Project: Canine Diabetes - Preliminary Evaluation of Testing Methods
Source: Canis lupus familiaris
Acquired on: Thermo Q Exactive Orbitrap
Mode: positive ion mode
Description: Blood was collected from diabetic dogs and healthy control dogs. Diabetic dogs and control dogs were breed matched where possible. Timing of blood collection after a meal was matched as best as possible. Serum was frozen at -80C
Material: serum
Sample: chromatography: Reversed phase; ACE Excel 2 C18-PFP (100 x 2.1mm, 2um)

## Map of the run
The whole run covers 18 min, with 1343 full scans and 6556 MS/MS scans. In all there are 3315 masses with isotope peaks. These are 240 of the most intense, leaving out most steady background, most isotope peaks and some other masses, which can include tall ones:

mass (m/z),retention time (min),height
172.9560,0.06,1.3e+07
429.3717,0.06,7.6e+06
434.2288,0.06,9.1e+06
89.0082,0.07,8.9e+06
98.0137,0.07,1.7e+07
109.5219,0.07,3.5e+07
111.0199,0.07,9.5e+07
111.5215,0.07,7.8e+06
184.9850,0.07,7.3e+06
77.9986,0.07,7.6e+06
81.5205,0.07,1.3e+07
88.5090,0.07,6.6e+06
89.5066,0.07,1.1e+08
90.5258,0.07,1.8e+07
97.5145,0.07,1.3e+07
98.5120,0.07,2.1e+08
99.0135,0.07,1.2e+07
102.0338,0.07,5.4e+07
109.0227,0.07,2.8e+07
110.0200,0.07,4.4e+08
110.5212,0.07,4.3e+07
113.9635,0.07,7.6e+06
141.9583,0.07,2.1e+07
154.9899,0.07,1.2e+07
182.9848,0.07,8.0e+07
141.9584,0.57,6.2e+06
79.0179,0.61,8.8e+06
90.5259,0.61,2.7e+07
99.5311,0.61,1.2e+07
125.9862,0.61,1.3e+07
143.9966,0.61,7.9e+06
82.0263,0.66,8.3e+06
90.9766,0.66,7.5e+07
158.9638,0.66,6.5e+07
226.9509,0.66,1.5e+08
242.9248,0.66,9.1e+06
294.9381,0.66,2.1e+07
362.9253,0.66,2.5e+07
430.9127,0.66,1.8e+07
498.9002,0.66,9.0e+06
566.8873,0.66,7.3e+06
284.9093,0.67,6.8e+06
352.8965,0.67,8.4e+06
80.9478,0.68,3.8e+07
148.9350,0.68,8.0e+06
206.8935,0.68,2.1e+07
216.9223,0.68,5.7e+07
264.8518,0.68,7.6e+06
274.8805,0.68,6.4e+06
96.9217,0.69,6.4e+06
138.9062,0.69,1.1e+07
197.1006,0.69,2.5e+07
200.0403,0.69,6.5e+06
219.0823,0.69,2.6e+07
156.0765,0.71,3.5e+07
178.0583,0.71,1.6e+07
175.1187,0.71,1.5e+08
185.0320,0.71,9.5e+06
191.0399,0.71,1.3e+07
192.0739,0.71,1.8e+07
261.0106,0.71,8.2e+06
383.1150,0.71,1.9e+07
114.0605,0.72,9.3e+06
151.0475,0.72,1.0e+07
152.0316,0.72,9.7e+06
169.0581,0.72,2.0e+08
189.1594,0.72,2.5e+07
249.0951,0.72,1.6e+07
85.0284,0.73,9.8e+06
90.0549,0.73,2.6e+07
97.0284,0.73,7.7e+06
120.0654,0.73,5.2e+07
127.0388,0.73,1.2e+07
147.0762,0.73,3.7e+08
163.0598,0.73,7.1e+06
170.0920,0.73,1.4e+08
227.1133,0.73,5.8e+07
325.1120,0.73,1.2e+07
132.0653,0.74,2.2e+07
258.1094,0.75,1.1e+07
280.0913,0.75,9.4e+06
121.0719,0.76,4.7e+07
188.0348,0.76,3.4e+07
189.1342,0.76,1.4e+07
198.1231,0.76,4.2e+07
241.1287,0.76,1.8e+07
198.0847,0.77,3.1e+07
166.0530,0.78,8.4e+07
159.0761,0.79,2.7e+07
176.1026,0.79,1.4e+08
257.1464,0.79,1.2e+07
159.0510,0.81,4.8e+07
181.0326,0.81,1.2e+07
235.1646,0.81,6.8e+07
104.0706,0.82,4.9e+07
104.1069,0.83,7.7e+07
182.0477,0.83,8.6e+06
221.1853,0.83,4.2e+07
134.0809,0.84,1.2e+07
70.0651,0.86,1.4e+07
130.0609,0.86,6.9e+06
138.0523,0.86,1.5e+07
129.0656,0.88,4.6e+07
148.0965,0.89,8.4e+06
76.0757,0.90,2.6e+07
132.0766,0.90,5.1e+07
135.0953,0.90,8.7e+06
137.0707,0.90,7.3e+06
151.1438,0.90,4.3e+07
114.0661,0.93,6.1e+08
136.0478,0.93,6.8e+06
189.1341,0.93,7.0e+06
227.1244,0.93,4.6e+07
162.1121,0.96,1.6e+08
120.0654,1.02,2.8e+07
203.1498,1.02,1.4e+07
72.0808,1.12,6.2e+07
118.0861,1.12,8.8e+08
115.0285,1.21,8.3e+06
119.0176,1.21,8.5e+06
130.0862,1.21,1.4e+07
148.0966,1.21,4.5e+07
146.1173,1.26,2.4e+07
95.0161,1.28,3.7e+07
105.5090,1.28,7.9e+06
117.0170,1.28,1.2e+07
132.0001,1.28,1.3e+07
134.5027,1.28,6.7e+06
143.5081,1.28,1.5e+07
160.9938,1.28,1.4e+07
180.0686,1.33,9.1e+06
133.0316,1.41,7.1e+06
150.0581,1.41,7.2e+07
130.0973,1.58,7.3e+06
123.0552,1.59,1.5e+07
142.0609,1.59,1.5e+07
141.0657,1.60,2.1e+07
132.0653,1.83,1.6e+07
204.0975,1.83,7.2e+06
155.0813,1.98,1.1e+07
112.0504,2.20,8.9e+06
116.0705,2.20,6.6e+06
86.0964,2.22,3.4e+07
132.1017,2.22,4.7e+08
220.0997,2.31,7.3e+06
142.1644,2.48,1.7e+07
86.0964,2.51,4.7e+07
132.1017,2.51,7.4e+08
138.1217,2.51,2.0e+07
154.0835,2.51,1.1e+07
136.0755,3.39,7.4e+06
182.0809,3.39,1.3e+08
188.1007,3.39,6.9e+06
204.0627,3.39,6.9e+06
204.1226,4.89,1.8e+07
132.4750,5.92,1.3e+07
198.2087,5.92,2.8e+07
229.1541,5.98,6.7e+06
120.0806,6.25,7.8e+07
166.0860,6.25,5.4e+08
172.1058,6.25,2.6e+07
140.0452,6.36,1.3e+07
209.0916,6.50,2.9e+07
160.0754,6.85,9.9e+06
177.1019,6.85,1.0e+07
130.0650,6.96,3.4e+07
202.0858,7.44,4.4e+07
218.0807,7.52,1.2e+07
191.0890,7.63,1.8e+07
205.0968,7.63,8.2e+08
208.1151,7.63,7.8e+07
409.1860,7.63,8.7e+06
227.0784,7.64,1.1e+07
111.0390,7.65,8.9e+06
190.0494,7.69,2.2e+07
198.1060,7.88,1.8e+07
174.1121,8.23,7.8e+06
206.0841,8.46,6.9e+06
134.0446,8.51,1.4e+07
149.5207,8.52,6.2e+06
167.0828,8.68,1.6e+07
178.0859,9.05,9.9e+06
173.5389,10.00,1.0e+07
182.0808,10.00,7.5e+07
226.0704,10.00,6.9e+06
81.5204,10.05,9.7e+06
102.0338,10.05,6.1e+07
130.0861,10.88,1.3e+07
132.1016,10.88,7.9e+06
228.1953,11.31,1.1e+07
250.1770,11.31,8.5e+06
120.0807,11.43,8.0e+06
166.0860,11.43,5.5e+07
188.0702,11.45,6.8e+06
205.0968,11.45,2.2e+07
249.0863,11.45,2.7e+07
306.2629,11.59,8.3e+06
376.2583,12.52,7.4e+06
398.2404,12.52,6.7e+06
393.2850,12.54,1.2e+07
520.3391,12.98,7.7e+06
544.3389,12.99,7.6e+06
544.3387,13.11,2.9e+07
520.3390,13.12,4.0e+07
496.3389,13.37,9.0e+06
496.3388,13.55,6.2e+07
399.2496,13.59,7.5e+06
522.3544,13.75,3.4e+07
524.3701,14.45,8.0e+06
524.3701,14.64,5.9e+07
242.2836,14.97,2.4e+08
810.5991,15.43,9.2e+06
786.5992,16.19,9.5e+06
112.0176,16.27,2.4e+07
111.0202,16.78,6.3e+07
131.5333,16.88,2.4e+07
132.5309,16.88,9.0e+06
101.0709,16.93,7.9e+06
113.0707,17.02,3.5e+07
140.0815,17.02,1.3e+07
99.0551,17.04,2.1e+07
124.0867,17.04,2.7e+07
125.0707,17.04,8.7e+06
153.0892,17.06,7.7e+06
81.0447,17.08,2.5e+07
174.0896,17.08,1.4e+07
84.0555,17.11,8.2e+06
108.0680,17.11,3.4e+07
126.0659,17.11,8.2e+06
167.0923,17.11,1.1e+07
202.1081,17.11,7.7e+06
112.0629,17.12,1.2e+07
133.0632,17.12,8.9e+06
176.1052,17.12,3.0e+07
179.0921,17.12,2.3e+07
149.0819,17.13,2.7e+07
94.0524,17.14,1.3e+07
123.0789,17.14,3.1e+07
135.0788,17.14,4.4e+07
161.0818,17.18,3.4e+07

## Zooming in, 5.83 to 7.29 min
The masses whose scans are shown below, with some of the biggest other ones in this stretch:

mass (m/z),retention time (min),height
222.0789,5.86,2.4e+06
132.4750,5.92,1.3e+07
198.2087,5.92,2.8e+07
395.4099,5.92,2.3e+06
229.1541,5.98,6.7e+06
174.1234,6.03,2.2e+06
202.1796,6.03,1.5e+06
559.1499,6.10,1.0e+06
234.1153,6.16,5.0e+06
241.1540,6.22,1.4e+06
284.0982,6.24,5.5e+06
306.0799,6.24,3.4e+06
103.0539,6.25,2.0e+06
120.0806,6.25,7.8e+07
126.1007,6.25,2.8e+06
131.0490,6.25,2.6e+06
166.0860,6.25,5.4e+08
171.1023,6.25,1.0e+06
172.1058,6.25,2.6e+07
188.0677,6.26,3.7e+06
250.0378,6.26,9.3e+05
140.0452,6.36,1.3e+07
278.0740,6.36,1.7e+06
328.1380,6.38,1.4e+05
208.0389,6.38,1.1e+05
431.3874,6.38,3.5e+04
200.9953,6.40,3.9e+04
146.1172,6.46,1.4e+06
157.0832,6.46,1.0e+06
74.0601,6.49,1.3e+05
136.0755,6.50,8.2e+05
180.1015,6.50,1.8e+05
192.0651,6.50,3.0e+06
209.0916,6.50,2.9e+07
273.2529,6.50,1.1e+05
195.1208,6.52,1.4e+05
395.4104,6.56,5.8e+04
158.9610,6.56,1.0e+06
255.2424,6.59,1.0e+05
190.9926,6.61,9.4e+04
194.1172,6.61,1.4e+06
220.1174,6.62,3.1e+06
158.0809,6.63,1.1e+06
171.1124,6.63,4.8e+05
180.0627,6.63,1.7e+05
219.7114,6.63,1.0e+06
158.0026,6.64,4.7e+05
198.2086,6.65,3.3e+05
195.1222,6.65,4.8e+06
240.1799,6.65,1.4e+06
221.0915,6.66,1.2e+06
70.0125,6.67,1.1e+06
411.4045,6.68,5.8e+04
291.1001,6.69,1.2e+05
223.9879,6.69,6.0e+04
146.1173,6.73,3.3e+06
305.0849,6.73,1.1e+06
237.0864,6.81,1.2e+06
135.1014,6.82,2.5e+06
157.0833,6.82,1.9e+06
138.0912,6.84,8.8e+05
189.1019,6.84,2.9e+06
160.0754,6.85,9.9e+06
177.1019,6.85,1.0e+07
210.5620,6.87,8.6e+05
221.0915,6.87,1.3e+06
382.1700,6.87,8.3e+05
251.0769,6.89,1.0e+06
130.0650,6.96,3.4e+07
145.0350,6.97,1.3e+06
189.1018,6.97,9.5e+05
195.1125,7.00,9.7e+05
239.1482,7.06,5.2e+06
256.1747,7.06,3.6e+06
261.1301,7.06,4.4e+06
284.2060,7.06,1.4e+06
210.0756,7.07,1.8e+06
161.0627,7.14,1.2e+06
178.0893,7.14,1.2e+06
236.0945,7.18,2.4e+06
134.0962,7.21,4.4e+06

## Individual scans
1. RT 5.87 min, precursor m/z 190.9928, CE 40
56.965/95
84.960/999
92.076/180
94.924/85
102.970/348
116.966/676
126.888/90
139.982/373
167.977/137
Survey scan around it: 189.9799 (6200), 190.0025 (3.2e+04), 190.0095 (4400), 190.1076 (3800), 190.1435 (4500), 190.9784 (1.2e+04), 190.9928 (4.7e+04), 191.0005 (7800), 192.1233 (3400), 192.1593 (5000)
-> Likely inorganic or metal-containing ion. Estimated probability 0.80.

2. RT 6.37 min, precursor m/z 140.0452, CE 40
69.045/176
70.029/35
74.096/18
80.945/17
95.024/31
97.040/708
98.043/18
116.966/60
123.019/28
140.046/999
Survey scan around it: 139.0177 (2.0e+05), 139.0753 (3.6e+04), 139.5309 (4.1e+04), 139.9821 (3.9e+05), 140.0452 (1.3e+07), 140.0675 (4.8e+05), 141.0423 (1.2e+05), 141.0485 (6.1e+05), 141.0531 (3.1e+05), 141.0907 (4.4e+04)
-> The ion is C5H6N3O2+. Estimated probability 1.00.
Peak formulas, by exact mass: 69.045 = C3H5N2+ loss of C2HNO2; 70.029 = C3H4NO+ loss of C2H2N2O; 95.024 = C4H3N2O+ loss of CH3NO; 97.040 = C4H5N2O+ loss of HNCO; 140.046 = C5H6N3O2+ precursor

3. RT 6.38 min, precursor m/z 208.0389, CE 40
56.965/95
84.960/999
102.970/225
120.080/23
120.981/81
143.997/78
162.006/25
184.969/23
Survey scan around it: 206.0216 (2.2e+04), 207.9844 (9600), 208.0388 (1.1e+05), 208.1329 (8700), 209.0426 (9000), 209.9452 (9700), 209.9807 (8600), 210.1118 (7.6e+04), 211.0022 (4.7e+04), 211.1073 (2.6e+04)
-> Likely inorganic or metal-containing ion. Estimated probability 0.80.

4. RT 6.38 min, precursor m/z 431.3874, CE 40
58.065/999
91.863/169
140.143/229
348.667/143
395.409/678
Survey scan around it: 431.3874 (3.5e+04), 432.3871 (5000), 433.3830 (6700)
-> Unassigned.

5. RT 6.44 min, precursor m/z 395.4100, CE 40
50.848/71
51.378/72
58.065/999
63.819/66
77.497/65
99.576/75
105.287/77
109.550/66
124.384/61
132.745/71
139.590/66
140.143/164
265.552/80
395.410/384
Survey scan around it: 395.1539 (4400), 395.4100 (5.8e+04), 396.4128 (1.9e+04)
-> [M+H]+ of C24H50N4; probably HALS: 61260-55-7, CC1(C)CC(NCCCCCCNC2CC(C)(C)NC(C)(C)C2)CC(C)(C)N1 or a near isomer. Estimated probability 0.72.
Peak formulas, by exact mass: 58.065 = C3H8N+; 140.143 = C9H18N+; 395.410 = C24H51N4+ precursor
Possible structures for C24H50N4 [M+H]+ (probability): HALS: 61260-55-7, CC1(C)CC(NCCCCCCNC2CC(C)(C)NC(C)(C)C2)CC(C)(C)N1 (44%); CC(CCCCNC1CC(C)(C)NC(C)(C)C1)NC1CC(C)(C)NC(C)(C)C1 (5%); CC1(C)CC(NCCCCCCNC2C(C)(C)CNCC2(C)C)CC(C)(C)N1 (4%); CC(CCCNC1CC(C)(C)NC(C)(C)C1)CNC1CC(C)(C)NC(C)(C)C1 (3%); other (44%)

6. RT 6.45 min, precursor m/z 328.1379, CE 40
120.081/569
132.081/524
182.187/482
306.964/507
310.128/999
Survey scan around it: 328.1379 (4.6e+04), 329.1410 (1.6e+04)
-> The ion is C15H22NO7+. Estimated probability 0.92.
Peak formulas, by exact mass: 120.081 = C8H10N+; 132.081 = C9H10N+; 310.128 = C15H20NO6+ loss of H2O

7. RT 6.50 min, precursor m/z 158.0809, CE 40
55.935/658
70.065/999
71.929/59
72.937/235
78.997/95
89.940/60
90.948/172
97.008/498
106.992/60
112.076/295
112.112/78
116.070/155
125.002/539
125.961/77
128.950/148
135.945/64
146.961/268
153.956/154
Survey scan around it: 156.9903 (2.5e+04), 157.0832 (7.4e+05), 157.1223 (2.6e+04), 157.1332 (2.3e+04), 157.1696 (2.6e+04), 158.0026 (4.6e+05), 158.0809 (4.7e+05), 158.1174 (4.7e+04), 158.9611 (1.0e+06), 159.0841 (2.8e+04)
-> Ion C7H12NO3+, likely [M+H]+ of C7H11NO3; structure open. Some main peaks are unassigned, so the spectrum may be mixed. The spectrum may be mixed.

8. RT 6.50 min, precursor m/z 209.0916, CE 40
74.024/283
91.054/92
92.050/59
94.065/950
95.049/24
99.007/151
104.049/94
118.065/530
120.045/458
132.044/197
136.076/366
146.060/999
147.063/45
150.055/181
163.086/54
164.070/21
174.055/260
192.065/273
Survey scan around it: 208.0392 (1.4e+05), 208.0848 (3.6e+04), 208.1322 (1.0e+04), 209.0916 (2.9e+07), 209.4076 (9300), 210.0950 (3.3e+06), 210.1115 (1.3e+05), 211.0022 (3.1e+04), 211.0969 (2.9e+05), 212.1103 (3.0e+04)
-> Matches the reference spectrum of Kynurenine. Formula C10H12N2O3, ion [M+H]+, structure Nc1ccccc1C(=O)CC(N)C(=O)O. A positional isomer or stereoisomer could give the same spectrum.
Peak formulas, by exact mass: 74.024 = C2H4NO2+; 94.065 = C6H8N+ from *c1ccccc1N; 99.007 = C4H3O3+; 104.049 = C7H6N+; 118.065 = C8H8N+ loss of C2H5NO3; 120.045 = C7H6NO+ from *C(=O)c1ccccc1N; 132.044 = C8H6NO+ loss of C2H7NO2; 136.076 = C8H10NO+ from *CC(=O)c1ccccc1N; 146.060 = C9H8NO+ loss of CH5NO2; 150.055 = C8H8NO2+ loss of C2H5NO; 164.070 = C9H10NO2+ loss of CH3NO; 174.055 = C10H8NO2+ loss of H2O + NH3; 192.065 = C10H10NO3+ loss of NH3

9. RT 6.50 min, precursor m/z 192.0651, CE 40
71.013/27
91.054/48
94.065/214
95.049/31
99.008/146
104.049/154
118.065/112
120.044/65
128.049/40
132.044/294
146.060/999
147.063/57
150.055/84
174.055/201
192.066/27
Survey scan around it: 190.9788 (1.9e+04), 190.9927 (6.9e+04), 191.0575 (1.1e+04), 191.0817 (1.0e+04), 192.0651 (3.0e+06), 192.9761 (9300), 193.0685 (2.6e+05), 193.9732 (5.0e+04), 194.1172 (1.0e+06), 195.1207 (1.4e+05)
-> Comes out with scan 8, and together they fit one molecule, C10H12N2O3, as [M+H]+ there and [M+H-NH3]+ here. So this ion is probably C10H10NO3+.
Peak formulas, by exact mass: 91.054 = C7H7+; 94.065 = C6H8N+ loss of C4H2O3; 99.008 = C4H3O3+ loss of C6H7N; 104.049 = C7H6N+ loss of C3H4O3; 118.065 = C8H8N+ loss of C2H2O3; 120.044 = C7H6NO+ loss of C3H4O2; 128.049 = C9H6N+ loss of CH2O2 + H2O; 132.044 = C8H6NO+ loss of C2H4O2; 146.060 = C9H8NO+ loss of CH2O2; 150.055 = C8H8NO2+ loss of C2H2O; 174.055 = C10H8NO2+ loss of H2O; 192.066 = C10H10NO3+ precursor

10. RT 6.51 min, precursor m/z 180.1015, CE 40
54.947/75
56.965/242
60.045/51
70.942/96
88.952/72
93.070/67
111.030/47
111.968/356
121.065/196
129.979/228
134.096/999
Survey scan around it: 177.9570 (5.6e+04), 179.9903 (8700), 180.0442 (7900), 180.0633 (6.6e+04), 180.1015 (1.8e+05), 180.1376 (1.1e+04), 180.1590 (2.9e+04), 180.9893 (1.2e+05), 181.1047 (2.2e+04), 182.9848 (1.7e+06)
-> Ion C10H14NO2+, likely [M+H]+ of C10H13NO2; structure open. Estimated probability 0.97.
Peak formulas, by exact mass: 93.070 = C7H9+ loss of C3H5NO2; 121.065 = C8H9O+ loss of C2H5NO; 134.096 = C9H12N+ loss of CH2O2

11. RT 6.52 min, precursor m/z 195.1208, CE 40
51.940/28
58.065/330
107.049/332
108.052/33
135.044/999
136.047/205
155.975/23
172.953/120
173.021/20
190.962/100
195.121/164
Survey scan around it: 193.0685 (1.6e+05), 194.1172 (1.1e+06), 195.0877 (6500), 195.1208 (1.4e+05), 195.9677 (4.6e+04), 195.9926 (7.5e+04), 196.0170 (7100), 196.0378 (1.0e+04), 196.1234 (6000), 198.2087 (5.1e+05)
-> [M]+ of C11H16NO2; best candidate, uncertain: (4-carboxyphenyl)methyl-trimethylazanium, C[N+](C)(C)Cc1ccc(C(=O)O)cc1. The selected precursor is its M+1 isotope peak. Estimated probability 0.53.

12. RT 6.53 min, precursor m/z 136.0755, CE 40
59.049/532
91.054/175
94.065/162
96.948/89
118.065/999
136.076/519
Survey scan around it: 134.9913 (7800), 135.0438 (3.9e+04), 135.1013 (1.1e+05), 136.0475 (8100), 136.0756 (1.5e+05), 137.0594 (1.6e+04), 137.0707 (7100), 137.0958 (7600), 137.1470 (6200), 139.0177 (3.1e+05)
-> Elutes with scan 8, whose fragments include this mass, so it may be a piece broken off in the ion source. Going by this scan only: The ion is C8H10NO+. May be an in-source fragment. Estimated probability 1.00.
Peak formulas, by exact mass: 59.049 = C3H7O+ loss of C5H3N; 91.054 = C7H7+ loss of CH3NO; 94.065 = C6H8N+ loss of C2H2O; 118.065 = C8H8N+ loss of H2O; 136.076 = C8H10NO+ precursor

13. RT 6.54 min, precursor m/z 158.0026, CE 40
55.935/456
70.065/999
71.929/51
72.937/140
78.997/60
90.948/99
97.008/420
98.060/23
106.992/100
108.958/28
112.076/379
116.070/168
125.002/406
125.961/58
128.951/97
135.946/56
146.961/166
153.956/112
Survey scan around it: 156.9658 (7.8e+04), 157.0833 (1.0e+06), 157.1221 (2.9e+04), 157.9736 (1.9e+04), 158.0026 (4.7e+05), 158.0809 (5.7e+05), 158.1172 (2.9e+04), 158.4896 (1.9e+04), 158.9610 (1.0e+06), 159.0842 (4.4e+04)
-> Likely inorganic or metal-containing ion. This scan alone may not settle the call. Estimated probability 0.78. The spectrum may be mixed.

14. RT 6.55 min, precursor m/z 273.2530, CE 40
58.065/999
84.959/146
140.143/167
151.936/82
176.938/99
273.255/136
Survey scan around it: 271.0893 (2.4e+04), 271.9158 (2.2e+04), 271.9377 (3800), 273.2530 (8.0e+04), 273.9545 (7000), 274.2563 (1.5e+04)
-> Ion formula probably C15H33N2O2+. Estimated probability 0.76.
Peak formulas, by exact mass: 58.065 = C3H8N+; 140.143 = C9H18N+; 273.255 = C15H33N2O2+ precursor

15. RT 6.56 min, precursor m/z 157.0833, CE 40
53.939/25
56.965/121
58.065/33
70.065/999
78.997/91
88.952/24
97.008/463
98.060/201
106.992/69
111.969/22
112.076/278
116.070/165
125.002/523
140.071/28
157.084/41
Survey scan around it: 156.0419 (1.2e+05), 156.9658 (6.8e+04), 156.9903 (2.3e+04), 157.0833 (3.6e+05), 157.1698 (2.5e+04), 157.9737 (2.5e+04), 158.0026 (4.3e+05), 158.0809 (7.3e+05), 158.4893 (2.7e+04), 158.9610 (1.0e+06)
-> Not annotated.

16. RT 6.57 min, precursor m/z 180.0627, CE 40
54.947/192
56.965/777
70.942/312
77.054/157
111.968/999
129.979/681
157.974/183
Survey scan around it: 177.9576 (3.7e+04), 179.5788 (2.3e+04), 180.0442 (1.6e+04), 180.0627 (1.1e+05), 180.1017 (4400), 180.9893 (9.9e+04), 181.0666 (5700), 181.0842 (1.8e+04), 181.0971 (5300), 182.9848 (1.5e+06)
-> Elutes with scan 7, and the two masses fit one molecule, C7H11NO3, as [M+H]+ there and [M+Na]+ here. So this ion is probably C7H11NNaO3+.

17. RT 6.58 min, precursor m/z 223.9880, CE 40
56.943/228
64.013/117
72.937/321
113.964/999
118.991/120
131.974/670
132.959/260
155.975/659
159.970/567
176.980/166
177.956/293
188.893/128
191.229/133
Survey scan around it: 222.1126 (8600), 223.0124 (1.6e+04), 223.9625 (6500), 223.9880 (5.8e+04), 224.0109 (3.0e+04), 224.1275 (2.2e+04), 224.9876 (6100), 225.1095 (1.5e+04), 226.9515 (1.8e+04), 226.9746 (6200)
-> Likely inorganic or metal-containing ion. Estimated probability 0.80. The spectrum may be mixed.

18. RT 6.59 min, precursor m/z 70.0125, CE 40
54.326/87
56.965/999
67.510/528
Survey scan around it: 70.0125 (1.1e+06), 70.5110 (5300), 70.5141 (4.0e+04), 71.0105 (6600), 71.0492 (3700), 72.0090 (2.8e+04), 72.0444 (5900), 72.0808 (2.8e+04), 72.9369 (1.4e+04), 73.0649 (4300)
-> Likely inorganic or metal-containing ion. This scan alone may not settle the call. Estimated probability 0.78.

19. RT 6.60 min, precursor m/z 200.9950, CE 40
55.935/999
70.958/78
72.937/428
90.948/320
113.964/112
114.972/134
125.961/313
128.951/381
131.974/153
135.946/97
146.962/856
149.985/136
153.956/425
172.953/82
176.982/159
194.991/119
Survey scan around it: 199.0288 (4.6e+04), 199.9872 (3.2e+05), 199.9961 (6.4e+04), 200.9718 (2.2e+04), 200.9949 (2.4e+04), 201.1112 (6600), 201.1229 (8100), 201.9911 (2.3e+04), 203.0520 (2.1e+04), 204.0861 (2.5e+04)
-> Likely inorganic or metal-containing ion. Estimated probability 0.80. The spectrum may be mixed.

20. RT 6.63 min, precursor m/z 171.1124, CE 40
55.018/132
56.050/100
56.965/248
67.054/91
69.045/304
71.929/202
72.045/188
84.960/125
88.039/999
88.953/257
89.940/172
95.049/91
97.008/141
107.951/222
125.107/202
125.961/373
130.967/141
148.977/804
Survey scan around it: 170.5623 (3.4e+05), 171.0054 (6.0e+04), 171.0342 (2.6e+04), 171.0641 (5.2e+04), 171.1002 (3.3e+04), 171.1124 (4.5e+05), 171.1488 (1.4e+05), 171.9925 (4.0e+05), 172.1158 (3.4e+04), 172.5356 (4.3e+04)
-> Tentatively 2-(cyanomethylamino)-4-methylpentanoic acid, CC(C)CC(NCC#N)C(=O)O or a related isomer (C8H14N2O2, [M+H]+). Some main peaks are unassigned, so the spectrum may be mixed. The spectrum may be mixed.

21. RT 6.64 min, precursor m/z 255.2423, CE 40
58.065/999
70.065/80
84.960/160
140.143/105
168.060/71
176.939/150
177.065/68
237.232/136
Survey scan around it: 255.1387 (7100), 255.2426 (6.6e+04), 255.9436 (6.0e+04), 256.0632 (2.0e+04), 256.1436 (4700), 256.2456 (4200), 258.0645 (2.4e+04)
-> Ion formula probably C15H31N2O+. Another ion of the same compound would help confirm this. Estimated probability 0.81. The spectrum may be mixed.
Peak formulas, by exact mass: 58.065 = C3H8N+; 70.065 = C4H8N+; 140.143 = C9H18N+; 237.232 = C15H29N2+ loss of H2O

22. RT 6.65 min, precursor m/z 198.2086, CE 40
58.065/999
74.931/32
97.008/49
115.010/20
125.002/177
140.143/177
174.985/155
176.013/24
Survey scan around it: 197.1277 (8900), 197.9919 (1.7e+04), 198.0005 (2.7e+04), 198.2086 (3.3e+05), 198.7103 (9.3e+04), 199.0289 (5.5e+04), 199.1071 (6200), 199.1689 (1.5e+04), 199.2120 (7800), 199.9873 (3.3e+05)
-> Unassigned.

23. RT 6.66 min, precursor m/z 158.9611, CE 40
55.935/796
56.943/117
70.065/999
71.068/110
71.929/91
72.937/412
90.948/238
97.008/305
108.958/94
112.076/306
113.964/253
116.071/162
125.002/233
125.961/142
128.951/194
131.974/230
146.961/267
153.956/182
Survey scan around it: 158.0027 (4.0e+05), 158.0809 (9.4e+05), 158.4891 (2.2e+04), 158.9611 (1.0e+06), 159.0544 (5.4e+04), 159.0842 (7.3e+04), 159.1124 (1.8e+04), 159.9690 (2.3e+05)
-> Probably not a sample metabolite as such: iron adduct ion, FeC3H5NO3+. Estimated probability 0.97.

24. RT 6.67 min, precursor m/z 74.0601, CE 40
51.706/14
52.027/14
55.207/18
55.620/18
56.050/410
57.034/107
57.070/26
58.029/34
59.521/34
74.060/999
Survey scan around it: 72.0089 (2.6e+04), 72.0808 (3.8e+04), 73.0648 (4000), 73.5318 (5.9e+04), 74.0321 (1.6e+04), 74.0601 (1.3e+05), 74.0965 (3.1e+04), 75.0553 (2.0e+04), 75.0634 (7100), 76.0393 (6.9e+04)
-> Ion C3H8NO+, likely [M+H]+ of C3H7NO; structure open. Estimated probability 0.94.
Peak formulas, by exact mass: 56.050 = C3H6N+ loss of H2O; 57.034 = C3H5O+ loss of NH3; 58.029 = C2H4NO+ loss of CH4; 74.060 = C3H8NO+ precursor
Possible structures for C3H7NO [M+H]+ (probability): Aminoacetone, CC(=O)CN (24%); Acetone oxime, CC(C)=NO (6%); N-Methylacetamide, CNC(C)=O (3%); 3-Aminopropanal, NCCC=O (3%); other (64%)

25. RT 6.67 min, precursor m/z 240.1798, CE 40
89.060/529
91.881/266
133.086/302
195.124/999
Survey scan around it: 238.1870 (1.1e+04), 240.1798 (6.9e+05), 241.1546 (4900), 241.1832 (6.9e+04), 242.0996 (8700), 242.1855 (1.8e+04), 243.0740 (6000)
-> The ion is C10H26NO5+. This scan alone may not settle the call.

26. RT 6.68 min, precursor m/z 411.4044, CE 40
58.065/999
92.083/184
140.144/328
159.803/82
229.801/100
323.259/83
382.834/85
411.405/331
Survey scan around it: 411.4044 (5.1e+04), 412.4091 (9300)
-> Candidate ion formulas, none certain: C24H51N4O+ 0.69. Top candidate: [M+H]+ of C24H50N4O. If C24H51N4O+: assigned product ions: 140.144 C9H18N+, 58.065 C3H8N+.

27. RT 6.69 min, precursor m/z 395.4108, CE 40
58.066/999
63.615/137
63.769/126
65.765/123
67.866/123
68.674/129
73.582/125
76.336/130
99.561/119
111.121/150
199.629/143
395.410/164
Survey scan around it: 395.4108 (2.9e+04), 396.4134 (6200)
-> The ion is C24H51N4+. This scan alone may not settle the call. Some main peaks are unassigned, so the spectrum may be mixed.

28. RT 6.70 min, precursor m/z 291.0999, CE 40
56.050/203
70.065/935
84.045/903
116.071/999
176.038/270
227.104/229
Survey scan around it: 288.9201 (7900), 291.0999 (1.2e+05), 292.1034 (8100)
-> Ion C11H19N2O5S+, likely [M+H]+ of C11H18N2O5S; structure open. Estimated probability 0.95.
Peak formulas, by exact mass: 56.050 = C3H6N+; 70.065 = C4H8N+; 84.045 = C4H6NO+; 116.071 = C5H10NO2+; 176.038 = C6H10NO3S+

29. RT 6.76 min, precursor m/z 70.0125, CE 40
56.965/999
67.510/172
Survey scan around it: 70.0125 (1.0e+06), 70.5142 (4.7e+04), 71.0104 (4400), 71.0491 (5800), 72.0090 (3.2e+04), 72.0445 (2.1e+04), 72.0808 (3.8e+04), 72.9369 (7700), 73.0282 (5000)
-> Likely inorganic or metal-containing ion. This scan alone may not settle the call. Estimated probability 0.78.

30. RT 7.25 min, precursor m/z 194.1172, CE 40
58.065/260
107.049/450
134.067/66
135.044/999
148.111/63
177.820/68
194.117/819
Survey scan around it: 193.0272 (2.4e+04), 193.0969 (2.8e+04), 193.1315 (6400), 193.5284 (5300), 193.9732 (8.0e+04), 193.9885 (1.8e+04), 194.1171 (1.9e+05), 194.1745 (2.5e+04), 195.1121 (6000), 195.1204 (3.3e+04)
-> [M]+ of C11H16NO2; best candidate, uncertain: (4-carboxyphenyl)methyl-trimethylazanium, C[N+](C)(C)Cc1ccc(C(=O)O)cc1. Estimated probability 0.56.
Peak formulas, by exact mass: 58.065 = C3H8N+; 107.049 = C7H7O+ loss of C4H9NO; 135.044 = C8H7O2+ loss of C3H9N; 148.111 = C10H14N+ loss of CH2O2; 194.117 = C11H16NO2+ precursor
Possible structures for C11H16NO2 [M]+ (probability): (4-carboxyphenyl)methyl-trimethylazanium, C[N+](C)(C)Cc1ccc(C(=O)O)cc1 (56%); (3-carboxyphenyl)methyl-trimethylazanium, C[N+](C)(C)Cc1cccc(C(=O)O)c1 (6%); other (38%)

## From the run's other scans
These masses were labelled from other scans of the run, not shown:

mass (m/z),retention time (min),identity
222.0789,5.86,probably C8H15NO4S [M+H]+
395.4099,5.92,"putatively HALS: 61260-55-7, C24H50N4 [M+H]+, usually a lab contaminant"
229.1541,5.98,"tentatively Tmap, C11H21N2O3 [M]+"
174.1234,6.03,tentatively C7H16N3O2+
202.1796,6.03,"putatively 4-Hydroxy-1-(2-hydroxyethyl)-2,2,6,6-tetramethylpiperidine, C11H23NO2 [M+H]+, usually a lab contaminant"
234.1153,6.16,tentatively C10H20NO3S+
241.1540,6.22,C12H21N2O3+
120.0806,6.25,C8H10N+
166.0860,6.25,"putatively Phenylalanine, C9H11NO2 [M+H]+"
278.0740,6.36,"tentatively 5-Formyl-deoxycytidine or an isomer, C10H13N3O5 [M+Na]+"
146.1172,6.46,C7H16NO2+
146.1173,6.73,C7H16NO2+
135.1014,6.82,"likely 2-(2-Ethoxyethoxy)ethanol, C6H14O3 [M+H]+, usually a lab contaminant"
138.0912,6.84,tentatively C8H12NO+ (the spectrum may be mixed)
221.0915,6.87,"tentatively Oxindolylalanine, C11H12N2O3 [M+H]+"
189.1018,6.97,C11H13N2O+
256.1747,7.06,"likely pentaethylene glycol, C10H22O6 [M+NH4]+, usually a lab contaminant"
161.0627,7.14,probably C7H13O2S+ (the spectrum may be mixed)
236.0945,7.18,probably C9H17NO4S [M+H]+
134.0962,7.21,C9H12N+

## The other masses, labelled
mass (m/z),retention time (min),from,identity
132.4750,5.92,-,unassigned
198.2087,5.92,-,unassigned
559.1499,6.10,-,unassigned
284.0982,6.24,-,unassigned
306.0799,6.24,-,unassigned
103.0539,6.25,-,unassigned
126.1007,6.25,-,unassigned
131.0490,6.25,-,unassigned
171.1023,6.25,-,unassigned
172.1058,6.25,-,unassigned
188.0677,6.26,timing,probably [M+Na]+ of the molecule that gives 166.0860 (putatively Phenylalanine)
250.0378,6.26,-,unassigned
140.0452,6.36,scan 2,C5H6N3O2+
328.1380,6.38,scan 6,C15H22NO7+
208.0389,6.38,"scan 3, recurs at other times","probably an inorganic or metal-containing ion (perhaps background, or a peak's tail)"
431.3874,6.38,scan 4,unassigned
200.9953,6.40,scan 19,probably an inorganic or metal-containing ion
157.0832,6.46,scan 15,unassigned
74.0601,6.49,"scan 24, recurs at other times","probably C3H7NO [M+H]+ (perhaps background, or a peak's tail)"
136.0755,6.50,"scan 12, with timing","C8H10NO+, probably an in-source fragment of the molecule that gives 209.0916 (putatively Kynurenine)"
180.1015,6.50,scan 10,probably C10H13NO2 [M+H]+
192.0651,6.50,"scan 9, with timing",probably [M+H-NH3]+ of the molecule that gives 209.0916 (putatively Kynurenine)
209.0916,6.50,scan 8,"putatively Kynurenine, C10H12N2O3 [M+H]+"
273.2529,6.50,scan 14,tentatively C15H33N2O2+
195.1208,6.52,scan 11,perhaps an isotope peak of C11H16NO2+
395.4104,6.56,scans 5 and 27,"likely HALS: 61260-55-7 or an isomer, C24H50N4 [M+H]+, usually a lab contaminant"
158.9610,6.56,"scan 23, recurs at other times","probably an iron adduct ion (perhaps background, or a peak's tail)"
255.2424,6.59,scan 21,tentatively C15H31N2O+ (the spectrum may be mixed)
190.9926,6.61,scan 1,probably an inorganic or metal-containing ion
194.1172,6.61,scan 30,"tentatively (4-carboxyphenyl)methyl-trimethylazanium, C11H16NO2 [M]+, usually a lab contaminant"
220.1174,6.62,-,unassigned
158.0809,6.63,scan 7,probably C7H11NO3 [M+H]+ (the spectrum may be mixed)
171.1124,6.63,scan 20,"tentatively 2-(cyanomethylamino)-4-methylpentanoic acid or an isomer, C8H14N2O2 [M+H]+ (the spectrum may be mixed)"
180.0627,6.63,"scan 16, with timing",probably [M+Na]+ of the molecule that gives 158.0809 (C7H11NO3)
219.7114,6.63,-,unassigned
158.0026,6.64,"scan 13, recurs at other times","probably an inorganic or metal-containing ion (perhaps background, or a peak's tail)"
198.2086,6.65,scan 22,unassigned
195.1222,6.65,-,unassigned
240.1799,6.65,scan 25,probably C10H26NO5+
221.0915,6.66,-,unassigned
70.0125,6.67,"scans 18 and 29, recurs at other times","probably an inorganic or metal-containing ion (perhaps background, or a peak's tail)"
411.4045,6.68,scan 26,unassigned
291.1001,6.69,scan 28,probably C11H18N2O5S [M+H]+
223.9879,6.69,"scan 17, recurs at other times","probably an inorganic or metal-containing ion (perhaps background, or a peak's tail)"
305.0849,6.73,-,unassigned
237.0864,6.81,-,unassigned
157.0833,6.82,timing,"probably [M+Na]+ of the molecule that gives 135.1014 (likely 2-(2-Ethoxyethoxy)ethanol), usually a lab contaminant"
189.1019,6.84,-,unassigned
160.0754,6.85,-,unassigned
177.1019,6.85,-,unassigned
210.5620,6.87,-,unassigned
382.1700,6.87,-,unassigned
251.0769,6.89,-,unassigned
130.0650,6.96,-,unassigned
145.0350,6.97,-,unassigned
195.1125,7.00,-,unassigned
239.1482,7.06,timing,"probably [M+H]+ of the molecule that gives 256.1747 (likely pentaethylene glycol), usually a lab contaminant"
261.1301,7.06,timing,"probably [M+Na]+ of the molecule that gives 256.1747 (likely pentaethylene glycol), usually a lab contaminant"
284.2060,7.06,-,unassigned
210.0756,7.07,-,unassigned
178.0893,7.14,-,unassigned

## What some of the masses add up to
- At 6.25 min, 2 masses probably come from one molecule, putatively Phenylalanine (C9H11NO2): 166.0860 [M+H]+ and 188.0677 [M+Na]+.
- At 6.50 min, 3 masses probably come from one molecule, putatively Kynurenine (C10H12N2O3): 209.0916 [M+H]+, 192.0651 [M+H-NH3]+ and 136.0755 fragment.
- At 6.63 min, 2 masses probably come from one molecule, C7H11NO3: 158.0809 [M+H]+ and 180.0627 [M+Na]+.
- At 6.82 min, 2 masses probably come from one molecule, likely 2-(2-Ethoxyethoxy)ethanol (C6H14O3), usually a lab contaminant: 135.1014 [M+H]+ and 157.0833 [M+Na]+.
- At 7.06 min, 3 masses probably come from one molecule, likely pentaethylene glycol (C10H22O6), usually a lab contaminant: 256.1747 [M+NH4]+, 239.1482 [M+H]+ and 261.1301 [M+Na]+.